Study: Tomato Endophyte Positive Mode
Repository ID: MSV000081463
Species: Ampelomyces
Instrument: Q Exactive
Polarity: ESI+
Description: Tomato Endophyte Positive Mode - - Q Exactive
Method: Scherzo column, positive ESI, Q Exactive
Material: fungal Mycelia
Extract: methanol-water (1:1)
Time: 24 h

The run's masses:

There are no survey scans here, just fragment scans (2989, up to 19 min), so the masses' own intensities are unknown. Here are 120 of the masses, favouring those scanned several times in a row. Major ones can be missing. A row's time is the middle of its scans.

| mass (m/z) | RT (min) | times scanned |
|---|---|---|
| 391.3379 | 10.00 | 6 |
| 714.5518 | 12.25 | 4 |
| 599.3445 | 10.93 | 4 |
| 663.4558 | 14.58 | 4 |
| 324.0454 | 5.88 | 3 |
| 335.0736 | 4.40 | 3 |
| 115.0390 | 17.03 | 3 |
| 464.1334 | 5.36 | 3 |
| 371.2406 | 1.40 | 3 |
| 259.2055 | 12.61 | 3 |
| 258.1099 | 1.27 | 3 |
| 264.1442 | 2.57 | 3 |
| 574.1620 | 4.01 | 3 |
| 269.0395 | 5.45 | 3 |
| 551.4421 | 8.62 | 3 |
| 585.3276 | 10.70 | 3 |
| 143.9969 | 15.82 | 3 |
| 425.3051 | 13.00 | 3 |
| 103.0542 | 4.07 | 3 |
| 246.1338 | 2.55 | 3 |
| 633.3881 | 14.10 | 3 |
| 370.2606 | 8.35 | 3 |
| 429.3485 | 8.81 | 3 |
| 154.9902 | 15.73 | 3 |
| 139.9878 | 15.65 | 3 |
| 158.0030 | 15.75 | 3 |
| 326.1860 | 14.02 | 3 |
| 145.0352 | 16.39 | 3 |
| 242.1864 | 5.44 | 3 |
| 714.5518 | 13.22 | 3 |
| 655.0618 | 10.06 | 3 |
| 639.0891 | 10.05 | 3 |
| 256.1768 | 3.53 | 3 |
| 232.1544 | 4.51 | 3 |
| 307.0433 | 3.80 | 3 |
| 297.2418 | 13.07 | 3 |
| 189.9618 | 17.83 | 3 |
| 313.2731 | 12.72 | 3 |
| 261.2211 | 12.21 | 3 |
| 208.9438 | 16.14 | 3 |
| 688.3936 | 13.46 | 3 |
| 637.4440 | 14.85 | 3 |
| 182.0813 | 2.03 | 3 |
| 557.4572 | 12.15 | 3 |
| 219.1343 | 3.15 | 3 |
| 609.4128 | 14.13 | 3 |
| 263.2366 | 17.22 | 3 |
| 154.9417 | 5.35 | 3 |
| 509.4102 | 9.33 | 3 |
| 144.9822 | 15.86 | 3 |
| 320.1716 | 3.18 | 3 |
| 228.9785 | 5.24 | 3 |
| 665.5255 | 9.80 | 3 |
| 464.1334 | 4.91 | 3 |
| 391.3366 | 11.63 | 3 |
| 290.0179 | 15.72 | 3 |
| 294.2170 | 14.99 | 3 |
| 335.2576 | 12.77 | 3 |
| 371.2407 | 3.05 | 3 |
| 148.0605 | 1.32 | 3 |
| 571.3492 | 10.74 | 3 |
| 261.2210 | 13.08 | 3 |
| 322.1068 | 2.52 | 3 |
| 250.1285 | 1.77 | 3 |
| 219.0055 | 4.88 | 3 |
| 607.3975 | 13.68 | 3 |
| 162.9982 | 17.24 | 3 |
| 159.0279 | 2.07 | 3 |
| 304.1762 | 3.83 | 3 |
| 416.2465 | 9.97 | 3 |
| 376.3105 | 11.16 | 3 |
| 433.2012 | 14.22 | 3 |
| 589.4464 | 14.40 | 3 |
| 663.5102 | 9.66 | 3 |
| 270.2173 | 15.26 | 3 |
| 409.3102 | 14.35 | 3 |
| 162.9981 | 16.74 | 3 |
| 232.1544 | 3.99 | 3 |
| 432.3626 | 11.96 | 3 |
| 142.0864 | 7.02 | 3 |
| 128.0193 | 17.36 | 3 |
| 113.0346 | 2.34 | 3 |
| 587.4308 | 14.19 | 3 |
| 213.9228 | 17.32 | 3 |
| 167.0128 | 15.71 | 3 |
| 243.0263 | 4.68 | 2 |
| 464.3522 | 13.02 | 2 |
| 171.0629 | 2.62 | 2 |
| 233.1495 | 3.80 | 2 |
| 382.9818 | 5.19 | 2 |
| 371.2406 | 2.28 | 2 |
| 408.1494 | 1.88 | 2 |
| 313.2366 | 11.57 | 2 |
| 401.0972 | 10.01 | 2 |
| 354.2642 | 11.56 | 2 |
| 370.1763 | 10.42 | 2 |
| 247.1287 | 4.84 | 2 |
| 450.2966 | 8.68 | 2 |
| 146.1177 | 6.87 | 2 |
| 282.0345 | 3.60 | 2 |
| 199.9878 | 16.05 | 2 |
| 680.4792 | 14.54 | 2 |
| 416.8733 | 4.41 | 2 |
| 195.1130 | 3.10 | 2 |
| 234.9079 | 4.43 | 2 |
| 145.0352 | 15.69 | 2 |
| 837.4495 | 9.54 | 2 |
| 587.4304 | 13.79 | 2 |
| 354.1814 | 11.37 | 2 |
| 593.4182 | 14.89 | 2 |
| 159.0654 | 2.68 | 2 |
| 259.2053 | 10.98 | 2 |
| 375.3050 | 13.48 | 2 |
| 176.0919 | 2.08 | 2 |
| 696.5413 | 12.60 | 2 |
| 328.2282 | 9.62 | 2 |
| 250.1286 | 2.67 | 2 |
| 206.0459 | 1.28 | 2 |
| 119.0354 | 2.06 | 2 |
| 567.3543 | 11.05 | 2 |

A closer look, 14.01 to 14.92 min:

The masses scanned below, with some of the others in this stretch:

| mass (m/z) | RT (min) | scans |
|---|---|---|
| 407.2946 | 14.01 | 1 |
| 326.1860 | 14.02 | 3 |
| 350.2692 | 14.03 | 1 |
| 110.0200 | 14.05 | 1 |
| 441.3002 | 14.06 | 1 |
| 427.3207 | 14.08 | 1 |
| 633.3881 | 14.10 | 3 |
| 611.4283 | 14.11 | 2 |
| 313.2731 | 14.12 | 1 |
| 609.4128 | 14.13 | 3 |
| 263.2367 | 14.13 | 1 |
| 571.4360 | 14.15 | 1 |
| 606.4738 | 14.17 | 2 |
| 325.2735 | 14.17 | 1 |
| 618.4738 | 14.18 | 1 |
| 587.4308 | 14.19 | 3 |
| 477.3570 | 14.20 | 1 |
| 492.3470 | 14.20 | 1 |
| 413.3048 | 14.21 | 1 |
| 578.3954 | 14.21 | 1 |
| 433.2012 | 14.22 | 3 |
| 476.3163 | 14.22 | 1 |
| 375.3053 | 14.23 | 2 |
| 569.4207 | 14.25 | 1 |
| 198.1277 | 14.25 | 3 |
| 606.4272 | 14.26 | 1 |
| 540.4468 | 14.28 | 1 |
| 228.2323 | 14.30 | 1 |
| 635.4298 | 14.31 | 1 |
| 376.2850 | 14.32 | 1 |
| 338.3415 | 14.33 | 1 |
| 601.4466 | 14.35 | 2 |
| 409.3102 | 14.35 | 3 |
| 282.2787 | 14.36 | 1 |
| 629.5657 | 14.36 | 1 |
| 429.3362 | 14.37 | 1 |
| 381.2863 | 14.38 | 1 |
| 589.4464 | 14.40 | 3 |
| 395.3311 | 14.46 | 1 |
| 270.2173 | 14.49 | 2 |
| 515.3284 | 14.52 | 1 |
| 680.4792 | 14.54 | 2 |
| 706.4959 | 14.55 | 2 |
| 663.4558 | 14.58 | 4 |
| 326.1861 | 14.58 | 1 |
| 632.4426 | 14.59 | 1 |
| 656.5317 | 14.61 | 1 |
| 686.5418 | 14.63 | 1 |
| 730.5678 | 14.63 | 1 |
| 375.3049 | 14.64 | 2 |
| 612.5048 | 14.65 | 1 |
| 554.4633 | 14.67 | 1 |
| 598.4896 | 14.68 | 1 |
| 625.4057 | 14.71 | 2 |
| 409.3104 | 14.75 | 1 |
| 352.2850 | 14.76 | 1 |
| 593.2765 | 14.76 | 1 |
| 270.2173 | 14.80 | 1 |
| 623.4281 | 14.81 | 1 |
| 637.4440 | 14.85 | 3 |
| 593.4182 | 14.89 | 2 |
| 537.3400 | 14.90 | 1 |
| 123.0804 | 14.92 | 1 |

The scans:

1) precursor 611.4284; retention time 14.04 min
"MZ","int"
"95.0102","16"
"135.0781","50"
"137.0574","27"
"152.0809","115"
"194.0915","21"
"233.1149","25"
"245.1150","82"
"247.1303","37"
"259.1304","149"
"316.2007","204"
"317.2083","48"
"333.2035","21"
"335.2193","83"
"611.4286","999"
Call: Tentatively the lipid FA 35:6;O4 methyl ester (C36H60O6, [M+Na]+). (p = 0.62).
Fragment ions: m/z 95.0102 C3H4NaO2+; m/z 135.0781 C7H12NaO+; m/z 137.0574 C6H10NaO2+; m/z 233.1149 C12H18NaO3+; m/z 245.1150 C13H18NaO3+; m/z 247.1303 C13H20NaO3+; m/z 259.1304 C14H20NaO3+; m/z 316.2007 C18H29NaO3+•; m/z 317.2083 C18H30NaO3+; m/z 333.2035 C18H30NaO4+; m/z 335.2193 C18H32NaO4+; m/z 611.4286 C36H60NaO6+ precursor

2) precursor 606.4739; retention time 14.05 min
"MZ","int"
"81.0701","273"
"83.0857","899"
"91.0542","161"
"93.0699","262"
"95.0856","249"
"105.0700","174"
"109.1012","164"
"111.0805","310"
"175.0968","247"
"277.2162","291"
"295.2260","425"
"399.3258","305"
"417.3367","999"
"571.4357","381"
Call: Comes out with scan 1, and together they fit one molecule, C36H60O6, as [M+Na]+ there and [M+NH4]+ here. So this ion is probably C36H64NO6+.
Fragment ions: m/z 81.0701 C6H9+; m/z 83.0857 C6H11+; m/z 91.0542 C7H7+; m/z 93.0699 C7H9+; m/z 95.0856 C7H11+; m/z 105.0700 C8H9+; m/z 109.1012 C8H13+; m/z 111.0805 C7H11O+; m/z 175.0968 C8H15O4+; m/z 277.2162 C18H29O2+; m/z 295.2260 C18H31O3+; m/z 399.3258 C27H43O2+; m/z 417.3367 C27H45O3+; m/z 571.4357 C36H59O5+ (loss of H2O + NH3)

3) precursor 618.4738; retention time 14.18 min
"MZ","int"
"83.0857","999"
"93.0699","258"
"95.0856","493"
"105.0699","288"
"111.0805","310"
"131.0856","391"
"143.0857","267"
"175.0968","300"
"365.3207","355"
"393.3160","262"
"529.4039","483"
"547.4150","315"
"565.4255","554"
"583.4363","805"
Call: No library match. Tentative formulas, best first: C37H64NO6+, score 0.86. The first would be C37H60O6 as [M+NH4]+. Assuming C37H64NO6+: peaks explained: 583.4363 C37H59O5+, 565.4255 C37H57O4+, 547.4150 C37H55O3+, 529.4039 C37H53O2+, 365.3207 C27H41+, 175.0968 C8H15O4+, 143.0857 C11H11+, 131.0856 C10H11+, 111.0805 C7H11O+, 105.0699 C8H9+, 95.0856 C7H11+, 93.0699 C7H9+, 83.0857 C6H11+. Mass differences fit H2O + NH3 to 583.4363.

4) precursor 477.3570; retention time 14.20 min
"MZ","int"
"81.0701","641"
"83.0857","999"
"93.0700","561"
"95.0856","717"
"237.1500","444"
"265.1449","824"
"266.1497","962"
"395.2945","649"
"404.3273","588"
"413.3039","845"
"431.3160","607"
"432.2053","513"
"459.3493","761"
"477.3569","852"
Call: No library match. No confident formula. Mass differences fit C2H6O to 431.3160. By mass alone: 95.0856 C7H11+, 93.0700 C7H9+, 83.0857 C6H11+, 81.0701 C6H9+.

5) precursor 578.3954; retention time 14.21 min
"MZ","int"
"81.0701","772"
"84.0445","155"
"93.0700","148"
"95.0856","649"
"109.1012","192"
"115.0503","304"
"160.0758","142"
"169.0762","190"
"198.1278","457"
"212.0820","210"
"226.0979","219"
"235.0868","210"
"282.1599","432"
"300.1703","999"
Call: Best ion formula, uncertain: C35H52N3O4+. (p = 0.67).
Fragment ions: m/z 81.0701 C6H9+; m/z 84.0445 C4H6NO+; m/z 93.0700 C7H9+; m/z 95.0856 C7H11+; m/z 109.1012 C8H13+; m/z 115.0503 C4H7N2O2+; m/z 160.0758 C10H10NO+; m/z 169.0762 C11H9N2+; m/z 198.1278 C14H16N+; m/z 212.0820 C12H10N3O+; m/z 226.0979 C13H12N3O+; m/z 235.0868 C15H11N2O+; m/z 282.1599 C17H20N3O+; m/z 300.1703 C17H22N3O2+

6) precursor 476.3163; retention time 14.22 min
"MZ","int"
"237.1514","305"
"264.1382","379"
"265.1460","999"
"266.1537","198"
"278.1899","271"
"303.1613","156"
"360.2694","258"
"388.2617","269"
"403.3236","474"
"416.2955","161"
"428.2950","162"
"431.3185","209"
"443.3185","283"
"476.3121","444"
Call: C31H42NO3+ fits the precursor's mass; [M+H]+ of C31H41NO3. Structure not assigned.
Fragment ions: m/z 237.1514 C17H19N+•; m/z 264.1382 C18H18NO+; m/z 265.1460 C18H19NO+•; m/z 266.1537 C18H20NO+; m/z 278.1899 C20H24N+; m/z 303.1613 C21H21NO+•; m/z 360.2694 C26H34N+; m/z 403.3236 C29H41N+•; m/z 416.2955 C29H38NO+ (loss of C2H4O2); m/z 428.2950 C30H38NO+ (loss of CH4O2); m/z 431.3185 C30H41NO+•; m/z 476.3121 C31H42NO3+ precursor

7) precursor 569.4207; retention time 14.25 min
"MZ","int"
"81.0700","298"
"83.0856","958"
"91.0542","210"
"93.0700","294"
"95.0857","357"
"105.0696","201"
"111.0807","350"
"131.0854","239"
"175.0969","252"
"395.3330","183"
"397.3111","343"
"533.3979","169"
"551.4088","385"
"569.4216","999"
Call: Best ion formula, uncertain: C36H57O5+. (p = 0.78).
Fragment ions: m/z 81.0700 C6H9+; m/z 83.0856 C6H11+; m/z 91.0542 C7H7+; m/z 93.0700 C7H9+; m/z 95.0857 C7H11+; m/z 105.0696 C8H9+; m/z 111.0807 C7H11O+; m/z 131.0854 C10H11+; m/z 175.0969 C8H15O4+; m/z 397.3111 C27H41O2+; m/z 533.3979 C36H53O3+ (loss of 2 H2O); m/z 551.4088 C36H55O4+ (loss of H2O); m/z 569.4216 C36H57O5+ precursor

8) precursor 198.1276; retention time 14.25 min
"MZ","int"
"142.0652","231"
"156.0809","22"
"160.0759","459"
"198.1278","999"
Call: Composition C14H16N+; not identified further.

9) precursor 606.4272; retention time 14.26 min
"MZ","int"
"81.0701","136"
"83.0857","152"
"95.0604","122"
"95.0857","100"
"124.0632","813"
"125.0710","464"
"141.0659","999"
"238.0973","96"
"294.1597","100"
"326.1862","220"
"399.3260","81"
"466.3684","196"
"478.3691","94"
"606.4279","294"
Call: Best ion formula, uncertain: C37H56N3O4+. (p = 0.77).
Fragment ions: m/z 81.0701 C6H9+; m/z 83.0857 C6H11+; m/z 95.0604 C5H7N2+; m/z 95.0857 C7H11+; m/z 124.0632 C6H8N2O+•; m/z 125.0710 C6H9N2O+; m/z 141.0659 C6H9N2O2+; m/z 238.0973 C14H12N3O+; m/z 294.1597 C18H20N3O+; m/z 326.1862 C19H24N3O2+; m/z 399.3260 C27H43O2+; m/z 466.3684 C31H48NO2+; m/z 478.3691 C32H48NO2+; m/z 606.4279 C37H56N3O4+ precursor

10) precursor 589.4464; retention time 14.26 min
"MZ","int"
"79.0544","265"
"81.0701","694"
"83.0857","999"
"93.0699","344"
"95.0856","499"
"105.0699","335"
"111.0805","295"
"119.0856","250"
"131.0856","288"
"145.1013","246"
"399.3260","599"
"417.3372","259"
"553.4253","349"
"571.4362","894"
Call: Best ion formula, uncertain: C36H61O6+. (p = 0.77).
Fragment ions: m/z 79.0544 C6H7+; m/z 81.0701 C6H9+; m/z 83.0857 C6H11+; m/z 93.0699 C7H9+; m/z 95.0856 C7H11+; m/z 105.0699 C8H9+; m/z 111.0805 C7H11O+; m/z 119.0856 C9H11+; m/z 131.0856 C10H11+; m/z 145.1013 C11H13+; m/z 399.3260 C27H43O2+; m/z 417.3372 C27H45O3+; m/z 553.4253 C36H57O4+ (loss of 2 H2O); m/z 571.4362 C36H59O5+ (loss of H2O)

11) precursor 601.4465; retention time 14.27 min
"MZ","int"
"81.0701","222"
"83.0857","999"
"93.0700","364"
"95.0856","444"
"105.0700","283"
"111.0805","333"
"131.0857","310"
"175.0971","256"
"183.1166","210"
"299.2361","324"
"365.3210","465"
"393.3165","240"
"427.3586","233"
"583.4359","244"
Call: Best ion formula, uncertain: C37H61O6+. (p = 0.69).
Fragment ions: m/z 81.0701 C6H9+; m/z 83.0857 C6H11+; m/z 93.0700 C7H9+; m/z 95.0856 C7H11+; m/z 105.0700 C8H9+; m/z 111.0805 C7H11O+; m/z 131.0857 C10H11+; m/z 175.0971 C8H15O4+; m/z 183.1166 C14H15+; m/z 299.2361 C21H31O+; m/z 365.3210 C27H41+; m/z 393.3165 C28H41O+; m/z 427.3586 C29H47O2+; m/z 583.4359 C37H59O5+ (loss of H2O)

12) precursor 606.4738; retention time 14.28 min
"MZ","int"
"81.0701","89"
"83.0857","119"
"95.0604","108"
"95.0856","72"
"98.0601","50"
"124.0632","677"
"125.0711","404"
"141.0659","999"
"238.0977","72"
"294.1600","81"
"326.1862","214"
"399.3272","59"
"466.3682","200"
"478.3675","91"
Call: This mass peaks at the same time as that of scan 1, and together they fit one molecule, C36H60O6, as [M+Na]+ there and [M+NH4]+ here. So this ion is probably C36H64NO6+.

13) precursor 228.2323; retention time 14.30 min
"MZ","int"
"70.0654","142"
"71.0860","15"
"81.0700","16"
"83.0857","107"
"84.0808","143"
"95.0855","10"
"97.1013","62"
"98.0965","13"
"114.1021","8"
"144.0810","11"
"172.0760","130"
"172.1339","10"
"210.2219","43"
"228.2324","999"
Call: Likely formula C14H29NO ([M+H]+, ion C14H30NO+). (p = 0.95).
Fragment ions: m/z 70.0654 C4H8N+; m/z 71.0860 C5H11+; m/z 81.0700 C6H9+; m/z 83.0857 C6H11+; m/z 84.0808 C5H10N+; m/z 95.0855 C7H11+; m/z 97.1013 C7H13+; m/z 98.0965 C6H12N+; m/z 210.2219 C14H28N+ (loss of H2O); m/z 228.2324 C14H30NO+ precursor
Candidates for C14H29NO [M+H]+, with the chance of each: N-tetradecylidenehydroxylamine, CCCCCCCCCCCCCC=NO 0.14; other 0.86

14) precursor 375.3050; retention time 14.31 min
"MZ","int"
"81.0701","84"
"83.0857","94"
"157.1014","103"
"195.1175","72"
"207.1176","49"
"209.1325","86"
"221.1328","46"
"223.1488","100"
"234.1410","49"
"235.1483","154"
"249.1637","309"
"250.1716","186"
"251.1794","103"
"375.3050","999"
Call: Best ion formula, uncertain: C28H39+. This scan alone may not settle the call. (p = 0.83).
Fragment ions: m/z 81.0701 C6H9+; m/z 83.0857 C6H11+; m/z 157.1014 C12H13+; m/z 195.1175 C15H15+; m/z 207.1176 C16H15+; m/z 209.1325 C16H17+; m/z 221.1328 C17H17+; m/z 223.1488 C17H19+; m/z 234.1410 C18H18+•; m/z 235.1483 C18H19+; m/z 249.1637 C19H21+; m/z 250.1716 C19H22+•; m/z 251.1794 C19H23+; m/z 375.3050 C28H39+ precursor

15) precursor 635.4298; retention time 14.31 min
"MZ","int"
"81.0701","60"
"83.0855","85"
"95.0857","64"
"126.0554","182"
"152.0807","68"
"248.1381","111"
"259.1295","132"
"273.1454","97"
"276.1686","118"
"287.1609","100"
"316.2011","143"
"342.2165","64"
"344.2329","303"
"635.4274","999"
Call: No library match. No confident formula. By mass alone: 126.0554 C6H8NO2+, 95.0857 C7H11+, 83.0855 C6H11+, 81.0701 C6H9+.

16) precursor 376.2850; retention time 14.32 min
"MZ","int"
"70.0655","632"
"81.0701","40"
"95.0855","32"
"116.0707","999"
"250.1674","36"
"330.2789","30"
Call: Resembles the [M+H]+ spectrum of FA 18:3 amide of leucine (m/z 392.3159); the precursor differs by -CH4. Formula C23H37NO3, [M+H]+. Treat the relationship as a lead only.
Fragment ions: m/z 70.0655 C4H8N+; m/z 81.0701 C6H9+; m/z 95.0855 C7H11+; m/z 116.0707 C5H10NO2+; m/z 330.2789 C22H36NO+ (loss of CH2O2)

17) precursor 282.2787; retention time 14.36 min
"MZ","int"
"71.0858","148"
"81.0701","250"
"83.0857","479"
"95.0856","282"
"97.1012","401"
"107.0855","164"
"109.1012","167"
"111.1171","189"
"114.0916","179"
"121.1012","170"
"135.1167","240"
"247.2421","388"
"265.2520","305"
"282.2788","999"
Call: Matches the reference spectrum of FA 18:1 amide: C18H35NO, ion [M+H]+. The chain is known only by its carbons and double bonds. Class: fatty acid amide.
Fragment ions: m/z 71.0858 C5H11+; m/z 81.0701 C6H9+; m/z 83.0857 C6H11+; m/z 95.0856 C7H11+; m/z 97.1012 C7H13+; m/z 107.0855 C8H11+; m/z 109.1012 C8H13+; m/z 111.1171 C8H15+; m/z 114.0916 C6H12NO+; m/z 121.1012 C9H13+; m/z 135.1167 C10H15+; m/z 247.2421 C18H31+ (loss of H2O + NH3); m/z 265.2520 C18H33O+ (loss of NH3); m/z 282.2788 C18H36NO+ precursor

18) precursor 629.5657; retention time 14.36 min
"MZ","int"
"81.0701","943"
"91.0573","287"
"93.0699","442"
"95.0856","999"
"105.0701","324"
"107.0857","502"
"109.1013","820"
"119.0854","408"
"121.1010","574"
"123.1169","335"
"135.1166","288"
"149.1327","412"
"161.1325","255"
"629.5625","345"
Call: Best formula C45H72O as [M+H]+; not identified further.
Fragment ions: m/z 81.0701 C6H9+; m/z 93.0699 C7H9+; m/z 95.0856 C7H11+; m/z 105.0701 C8H9+; m/z 107.0857 C8H11+; m/z 109.1013 C8H13+; m/z 119.0854 C9H11+; m/z 121.1010 C9H13+; m/z 123.1169 C9H15+; m/z 135.1166 C10H15+; m/z 149.1327 C11H17+; m/z 161.1325 C12H17+; m/z 629.5625 C45H73O+ precursor

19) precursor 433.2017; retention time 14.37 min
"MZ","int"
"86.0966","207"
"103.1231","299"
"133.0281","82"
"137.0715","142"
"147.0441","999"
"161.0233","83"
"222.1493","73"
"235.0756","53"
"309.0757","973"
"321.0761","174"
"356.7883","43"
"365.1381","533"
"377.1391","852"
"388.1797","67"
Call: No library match. Tentative formulas, best first: C20H29N6O3S+, score 0.14. Mass differences fit C4H8 to 377.1391, C5H8 to 365.1381. By mass alone: 137.0715 C7H9N2O+, 103.1231 C5H15N2+, 86.0966 C5H12N+. Possible markers: 86.0966 (leucine or isoleucine immonium).

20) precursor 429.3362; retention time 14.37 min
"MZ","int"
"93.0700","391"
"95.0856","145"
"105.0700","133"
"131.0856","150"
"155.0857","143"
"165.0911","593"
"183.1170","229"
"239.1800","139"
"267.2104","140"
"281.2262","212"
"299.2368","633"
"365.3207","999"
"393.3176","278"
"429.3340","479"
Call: Composition C28H45O3+; not identified further. (p = 0.95).
Fragment ions: m/z 93.0700 C7H9+; m/z 95.0856 C7H11+; m/z 105.0700 C8H9+; m/z 131.0856 C10H11+; m/z 155.0857 C12H11+; m/z 165.0911 C10H13O2+; m/z 183.1170 C14H15+; m/z 239.1800 C18H23+; m/z 267.2104 C20H27+; m/z 281.2262 C21H29+; m/z 299.2368 C21H31O+; m/z 365.3207 C27H41+ (loss of CH2O2 + H2O); m/z 429.3340 C28H45O3+ precursor

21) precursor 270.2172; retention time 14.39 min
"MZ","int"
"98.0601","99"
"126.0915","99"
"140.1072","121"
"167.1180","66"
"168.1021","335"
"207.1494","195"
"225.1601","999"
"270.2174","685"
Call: Likely formula C14H27N3O2 ([M+H]+, ion C14H28N3O2+). (p = 0.90).
Fragment ions: m/z 98.0601 C5H8NO+; m/z 126.0915 C7H12NO+; m/z 140.1072 C8H14NO+; m/z 167.1180 C9H15N2O+; m/z 168.1021 C9H14NO2+; m/z 207.1494 C12H19N2O+; m/z 225.1601 C12H21N2O2+ (loss of C2H7N); m/z 270.2174 C14H28N3O2+ precursor

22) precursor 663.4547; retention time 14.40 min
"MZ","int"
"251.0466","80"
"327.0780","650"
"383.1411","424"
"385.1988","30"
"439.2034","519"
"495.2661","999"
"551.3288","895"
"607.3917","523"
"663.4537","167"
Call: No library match. Tentative formulas, best first: C42H64O4P+, score 0.57. The first would be C42H63O4P as [M+H]+. Assuming C42H64O4P+: fragments: 607.3917 C38H56O4P+, 551.3288 C34H48O4P+, 495.2661 C30H40O4P+, 439.2034 C26H32O4P+, 383.1411 C22H24O4P+, 327.0780 C18H16O4P+, 251.0466 C12H12O4P+. Mass differences fit C4H8 to 607.3917.

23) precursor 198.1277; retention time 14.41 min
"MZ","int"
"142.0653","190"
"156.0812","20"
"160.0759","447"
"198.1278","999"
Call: Composition C14H16N+; not identified further.

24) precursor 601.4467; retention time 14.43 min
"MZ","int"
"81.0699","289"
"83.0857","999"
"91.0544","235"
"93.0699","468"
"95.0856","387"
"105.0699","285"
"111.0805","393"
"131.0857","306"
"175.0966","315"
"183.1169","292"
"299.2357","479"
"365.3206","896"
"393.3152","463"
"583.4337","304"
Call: Best ion formula, uncertain: C37H61O6+. (p = 0.69).
Fragment ions: m/z 81.0699 C6H9+; m/z 83.0857 C6H11+; m/z 91.0544 C7H7+; m/z 93.0699 C7H9+; m/z 95.0856 C7H11+; m/z 105.0699 C8H9+; m/z 111.0805 C7H11O+; m/z 131.0857 C10H11+; m/z 175.0966 C8H15O4+; m/z 183.1169 C14H15+; m/z 365.3206 C27H41+; m/z 393.3152 C28H41O+; m/z 583.4337 C37H59O5+ (loss of H2O)

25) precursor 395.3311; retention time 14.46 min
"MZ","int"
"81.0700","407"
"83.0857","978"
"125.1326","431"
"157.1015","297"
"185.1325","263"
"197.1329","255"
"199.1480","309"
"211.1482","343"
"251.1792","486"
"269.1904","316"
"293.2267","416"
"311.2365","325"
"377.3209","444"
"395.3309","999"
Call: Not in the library, but it fragments like Ergosterol (CC(C)C(C)C=CC(C)C1CCC2C3=CC=C4CC(O)CCC4(C)C3CCC21C) offset by -2.0157 = -H2. So [M+H]+ of C28H42O. Probably two fewer hydrogens (one more ring or double bond); the site is not known. The scaffold is a hypothesis.
Fragment ions: m/z 81.0700 C6H9+; m/z 83.0857 C6H11+; m/z 125.1326 C9H17+; m/z 157.1015 C12H13+; m/z 185.1325 C14H17+; m/z 197.1329 C15H17+; m/z 199.1480 C15H19+; m/z 211.1482 C16H19+; m/z 251.1792 C19H23+; m/z 269.1904 C19H25O+; m/z 293.2267 C22H29+; m/z 311.2365 C22H31O+ (loss of C6H12); m/z 377.3209 C28H41+ (loss of H2O); m/z 395.3309 C28H43O+ precursor

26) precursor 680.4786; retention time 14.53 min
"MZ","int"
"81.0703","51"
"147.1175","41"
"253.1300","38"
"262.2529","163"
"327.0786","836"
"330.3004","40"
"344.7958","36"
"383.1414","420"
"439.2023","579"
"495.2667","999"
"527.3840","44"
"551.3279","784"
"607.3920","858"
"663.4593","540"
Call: [M+NH4]+ of C42H63O4P; best candidate, uncertain: Tris(2,4-di-tert-butylphenyl)phosphate, CC(C)(C)c1ccc(OP(=O)(Oc2ccc(C(C)(C)C)cc2C(C)(C)C)Oc2ccc(C(C)(C)C)cc2C(C)(C)C)c(C(C)(C)C)c1. (p = 0.66). Likely class: Organic phosphoric acids and derivatives.
Fragment ions: m/z 81.0703 C6H9+; m/z 147.1175 C11H15+; m/z 262.2529 C18H32N+; m/z 327.0786 C18H16O4P+; m/z 383.1414 C22H24O4P+; m/z 439.2023 C26H32O4P+; m/z 495.2667 C30H40O4P+; m/z 551.3279 C34H48O4P+; m/z 607.3920 C38H56O4P+ (loss of C4H11N)
Candidates for C42H63O4P [M+NH4]+, with the chance of each: Tris(2,4-di-tert-butylphenyl)phosphate, CC(C)(C)c1ccc(OP(=O)(Oc2ccc(C(C)(C)C)cc2C(C)(C)C)Oc2ccc(C(C)(C)C)cc2C(C)(C)C)c(C(C)(C)C)c1 0.66; other 0.34

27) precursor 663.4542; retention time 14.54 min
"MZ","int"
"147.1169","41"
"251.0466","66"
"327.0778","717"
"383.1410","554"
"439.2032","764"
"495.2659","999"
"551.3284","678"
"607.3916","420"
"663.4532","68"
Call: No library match. Tentative formulas, best first: C42H64O4P+, score 0.60. The first would be C42H63O4P as [M+H]+. Assuming C42H64O4P+: fragment formulas: 607.3916 C38H56O4P+, 551.3284 C34H48O4P+, 495.2659 C30H40O4P+, 439.2032 C26H32O4P+, 383.1410 C22H24O4P+, 327.0778 C18H16O4P+, 251.0466 C12H12O4P+, 147.1169 C11H15+. Mass differences fit C4H8 to 607.3916.

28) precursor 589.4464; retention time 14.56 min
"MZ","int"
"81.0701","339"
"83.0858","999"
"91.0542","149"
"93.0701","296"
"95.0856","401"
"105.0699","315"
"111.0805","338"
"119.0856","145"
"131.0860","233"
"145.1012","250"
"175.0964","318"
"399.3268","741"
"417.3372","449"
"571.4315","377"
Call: Best ion formula, uncertain: C36H61O6+. (p = 0.77).
Fragment ions: m/z 81.0701 C6H9+; m/z 83.0858 C6H11+; m/z 91.0542 C7H7+; m/z 93.0701 C7H9+; m/z 95.0856 C7H11+; m/z 105.0699 C8H9+; m/z 111.0805 C7H11O+; m/z 119.0856 C9H11+; m/z 131.0860 C10H11+; m/z 145.1012 C11H13+; m/z 175.0964 C8H15O4+; m/z 399.3268 C27H43O2+; m/z 417.3372 C27H45O3+

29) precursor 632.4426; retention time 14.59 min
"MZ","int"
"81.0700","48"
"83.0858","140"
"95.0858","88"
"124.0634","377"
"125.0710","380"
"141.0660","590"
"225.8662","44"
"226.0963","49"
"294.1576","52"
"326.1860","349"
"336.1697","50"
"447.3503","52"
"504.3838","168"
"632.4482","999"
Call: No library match. Tentative formulas, best first: C39H58N3O4+, score 0.18. By mass alone: 141.0660 C6H9N2O2+, 125.0710 C6H9N2O+, 95.0858 C7H11+, 83.0858 C6H11+, 81.0700 C6H9+.

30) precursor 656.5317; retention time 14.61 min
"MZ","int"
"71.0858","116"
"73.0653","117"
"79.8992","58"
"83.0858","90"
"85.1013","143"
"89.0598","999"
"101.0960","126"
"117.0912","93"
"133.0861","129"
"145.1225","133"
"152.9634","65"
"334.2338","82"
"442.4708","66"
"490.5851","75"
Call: [M+NH4]+ of C34H70O10; a weak lead is CCCCCCCCCCCCOCCOCCOCCOCCOCCOCCOCCOCCOCCOCCCC or something close to it. (p = 0.54). Likely class: Organooxygen compounds.
Fragment ions: m/z 71.0858 C5H11+; m/z 73.0653 C4H9O+; m/z 83.0858 C6H11+; m/z 85.1013 C6H13+; m/z 101.0960 C6H13O+; m/z 117.0912 C6H13O2+; m/z 145.1225 C8H17O2+

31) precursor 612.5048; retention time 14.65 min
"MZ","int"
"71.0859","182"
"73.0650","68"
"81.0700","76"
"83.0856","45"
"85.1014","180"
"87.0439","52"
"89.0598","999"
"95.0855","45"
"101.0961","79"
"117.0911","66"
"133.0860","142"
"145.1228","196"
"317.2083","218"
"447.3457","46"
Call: [M+NH4]+ of C32H66O9; a weak lead is CCCCCCCCCCCCOCCOCCOCCOCCOCCOCCOCCOCCOCCCC or something close to it. (p = 0.62).
Fragment ions: m/z 71.0859 C5H11+; m/z 73.0650 C4H9O+; m/z 81.0700 C6H9+; m/z 83.0856 C6H11+; m/z 85.1014 C6H13+; m/z 87.0439 C4H7O2+; m/z 95.0855 C7H11+; m/z 101.0961 C6H13O+; m/z 117.0911 C6H13O2+; m/z 145.1228 C8H17O2+

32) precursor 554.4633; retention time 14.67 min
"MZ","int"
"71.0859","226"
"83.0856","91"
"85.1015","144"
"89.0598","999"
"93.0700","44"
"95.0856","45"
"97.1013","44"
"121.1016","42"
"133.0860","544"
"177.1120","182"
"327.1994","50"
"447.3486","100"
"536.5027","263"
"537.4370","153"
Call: Likely formula C29H60O8 ([M+NH4]+, ion C29H64NO8+). (p = 0.95).
Fragment ions: m/z 71.0859 C5H11+; m/z 83.0856 C6H11+; m/z 85.1015 C6H13+; m/z 93.0700 C7H9+; m/z 95.0856 C7H11+; m/z 97.1013 C7H13+; m/z 121.1016 C9H13+; m/z 537.4370 C29H61O8+ (loss of NH3)
Candidates for C29H60O8 [M+NH4]+, with the chance of each: CCCCCCCCCCCCCCCOCCOCCOCCOCCOCCOCCOCCO 0.41; CC(C)CCCC(C)CCCC(C)CCOCCOCCOCCOCCOCCOCCOCCO 0.04; other 0.55

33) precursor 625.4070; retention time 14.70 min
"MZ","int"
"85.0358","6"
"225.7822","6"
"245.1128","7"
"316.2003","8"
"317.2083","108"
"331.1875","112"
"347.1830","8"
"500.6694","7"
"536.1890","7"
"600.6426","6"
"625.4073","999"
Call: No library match. Tentative formulas, best first: C33H57N2O9+, score 0.08.

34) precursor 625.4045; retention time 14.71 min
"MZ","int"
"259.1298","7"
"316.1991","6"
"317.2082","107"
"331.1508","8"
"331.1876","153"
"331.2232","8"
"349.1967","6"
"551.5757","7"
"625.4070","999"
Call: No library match. Tentative formulas, best first: C33H57N2O9+, score 0.11.

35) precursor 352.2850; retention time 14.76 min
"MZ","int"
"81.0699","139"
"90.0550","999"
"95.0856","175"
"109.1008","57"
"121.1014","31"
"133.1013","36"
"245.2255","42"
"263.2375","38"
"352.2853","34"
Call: Tentative: FA 18:2 amide of alanine (C21H37NO3, [M+H]+). The chain is known only by its carbons and double bonds. (N-acyl amide).
Fragment ions: m/z 81.0699 C6H9+; m/z 90.0550 C3H8NO2+; m/z 95.0856 C7H11+; m/z 109.1008 C8H13+; m/z 121.1014 C9H13+; m/z 133.1013 C10H13+; m/z 245.2255 C18H29+; m/z 263.2375 C18H31O+ (loss of C3H7NO2); m/z 352.2853 C21H38NO3+ precursor

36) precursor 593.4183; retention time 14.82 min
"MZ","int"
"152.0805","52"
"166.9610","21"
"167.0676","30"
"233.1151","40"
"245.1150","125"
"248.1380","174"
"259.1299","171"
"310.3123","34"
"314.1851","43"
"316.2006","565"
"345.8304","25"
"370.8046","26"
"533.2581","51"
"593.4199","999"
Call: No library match. Tentative formulas, best first: C36H58NaO5+, score 0.10.

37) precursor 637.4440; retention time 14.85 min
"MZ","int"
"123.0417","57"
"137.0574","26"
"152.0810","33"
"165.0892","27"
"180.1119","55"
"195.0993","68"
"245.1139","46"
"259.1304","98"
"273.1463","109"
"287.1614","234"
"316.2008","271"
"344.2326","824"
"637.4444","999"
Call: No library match. Tentative formulas, best first: C38H62NaO6+, score 0.11.

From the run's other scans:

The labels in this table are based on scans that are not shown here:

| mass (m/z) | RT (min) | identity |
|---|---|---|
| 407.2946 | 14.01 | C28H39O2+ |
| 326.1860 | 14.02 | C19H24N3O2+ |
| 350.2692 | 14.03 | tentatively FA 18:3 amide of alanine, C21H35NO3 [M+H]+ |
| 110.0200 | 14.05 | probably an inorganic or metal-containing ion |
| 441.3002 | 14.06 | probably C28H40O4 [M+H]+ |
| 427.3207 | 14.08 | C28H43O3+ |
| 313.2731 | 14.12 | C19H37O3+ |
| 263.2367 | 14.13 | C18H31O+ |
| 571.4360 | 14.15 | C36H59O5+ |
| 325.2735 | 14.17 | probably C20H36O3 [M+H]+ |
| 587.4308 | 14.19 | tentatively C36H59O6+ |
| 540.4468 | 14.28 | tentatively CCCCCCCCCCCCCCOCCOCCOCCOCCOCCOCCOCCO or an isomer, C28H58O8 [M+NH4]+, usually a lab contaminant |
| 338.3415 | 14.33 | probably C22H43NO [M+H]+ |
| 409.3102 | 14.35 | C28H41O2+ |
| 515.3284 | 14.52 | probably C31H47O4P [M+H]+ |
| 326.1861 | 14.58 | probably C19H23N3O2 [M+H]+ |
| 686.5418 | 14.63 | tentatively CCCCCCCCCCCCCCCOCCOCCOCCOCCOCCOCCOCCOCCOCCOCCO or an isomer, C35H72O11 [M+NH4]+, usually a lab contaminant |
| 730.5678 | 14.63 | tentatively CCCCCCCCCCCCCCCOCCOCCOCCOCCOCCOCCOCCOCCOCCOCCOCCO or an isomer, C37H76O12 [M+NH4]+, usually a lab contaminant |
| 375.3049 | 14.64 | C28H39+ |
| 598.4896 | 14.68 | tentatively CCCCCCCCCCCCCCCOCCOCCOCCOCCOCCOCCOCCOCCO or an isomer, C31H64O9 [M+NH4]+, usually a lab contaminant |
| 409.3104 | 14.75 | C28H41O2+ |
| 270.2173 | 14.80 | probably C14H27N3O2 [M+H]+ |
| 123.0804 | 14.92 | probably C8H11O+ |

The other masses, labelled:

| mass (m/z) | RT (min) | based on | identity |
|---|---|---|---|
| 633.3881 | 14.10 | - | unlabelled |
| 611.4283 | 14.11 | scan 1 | tentatively FA 35:6;O4 methyl ester, C36H60O6 [M+Na]+ |
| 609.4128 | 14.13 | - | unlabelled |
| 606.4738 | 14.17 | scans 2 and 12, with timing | probably [M+NH4]+ of the molecule that gives 611.4283 (tentatively FA 35:6;O4 methyl ester) |
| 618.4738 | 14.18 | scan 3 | unlabelled |
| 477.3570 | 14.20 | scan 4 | unlabelled |
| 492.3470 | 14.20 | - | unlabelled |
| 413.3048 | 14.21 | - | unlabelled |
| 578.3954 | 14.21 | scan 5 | tentatively C35H52N3O4+ |
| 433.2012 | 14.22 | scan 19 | unlabelled |
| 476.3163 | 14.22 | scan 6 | probably C31H41NO3 [M+H]+ |
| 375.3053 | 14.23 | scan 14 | tentatively C28H39+ |
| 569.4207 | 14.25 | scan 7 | tentatively C36H57O5+ |
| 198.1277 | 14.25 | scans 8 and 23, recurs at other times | probably C14H16N+ (perhaps background, or a peak's tail) |
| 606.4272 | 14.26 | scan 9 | tentatively C37H56N3O4+ |
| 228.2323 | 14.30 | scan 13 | probably C14H29NO [M+H]+ |
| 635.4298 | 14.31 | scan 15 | unlabelled |
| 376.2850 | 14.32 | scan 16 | probably C23H37NO3 [M+H]+ |
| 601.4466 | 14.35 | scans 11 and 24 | tentatively C37H61O6+ |
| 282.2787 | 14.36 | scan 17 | putatively FA 18:1 amide, C18H35NO [M+H]+, usually a lab contaminant |
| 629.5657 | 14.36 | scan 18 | probably C45H72O [M+H]+ |
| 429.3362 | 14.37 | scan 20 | C28H45O3+ |
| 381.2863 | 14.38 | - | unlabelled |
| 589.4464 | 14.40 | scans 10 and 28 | tentatively C36H61O6+ |
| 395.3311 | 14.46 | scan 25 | probably C28H42O [M+H]+ |
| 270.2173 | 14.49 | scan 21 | probably C14H27N3O2 [M+H]+ |
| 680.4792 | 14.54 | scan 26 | tentatively Tris(2,4-di-tert-butylphenyl)phosphate, C42H63O4P [M+NH4]+, usually a lab contaminant |
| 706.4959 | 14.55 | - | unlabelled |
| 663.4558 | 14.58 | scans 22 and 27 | unlabelled |
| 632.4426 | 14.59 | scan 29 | unlabelled |
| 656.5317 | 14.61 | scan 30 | tentatively CCCCCCCCCCCCOCCOCCOCCOCCOCCOCCOCCOCCOCCOCCCC or an isomer, C34H70O10 [M+NH4]+, usually a lab contaminant |
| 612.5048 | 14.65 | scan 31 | tentatively CCCCCCCCCCCCOCCOCCOCCOCCOCCOCCOCCOCCOCCCC or an isomer, C32H66O9 [M+NH4]+, usually a lab contaminant |
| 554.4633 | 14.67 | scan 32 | probably C29H60O8 [M+NH4]+ |
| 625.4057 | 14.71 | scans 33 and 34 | unlabelled |
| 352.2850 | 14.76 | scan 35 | tentatively FA 18:2 amide of alanine or an isomer, C21H37NO3 [M+H]+ |
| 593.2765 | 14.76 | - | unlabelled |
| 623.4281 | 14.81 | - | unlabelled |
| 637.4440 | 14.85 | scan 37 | unlabelled |
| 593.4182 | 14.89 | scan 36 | unlabelled |
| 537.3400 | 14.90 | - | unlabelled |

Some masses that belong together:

- At 14.11 min, 2 masses probably come from one molecule, tentatively FA 35:6;O4 methyl ester (C36H60O6): 611.4283 [M+Na]+ and 606.4738 [M+NH4]+.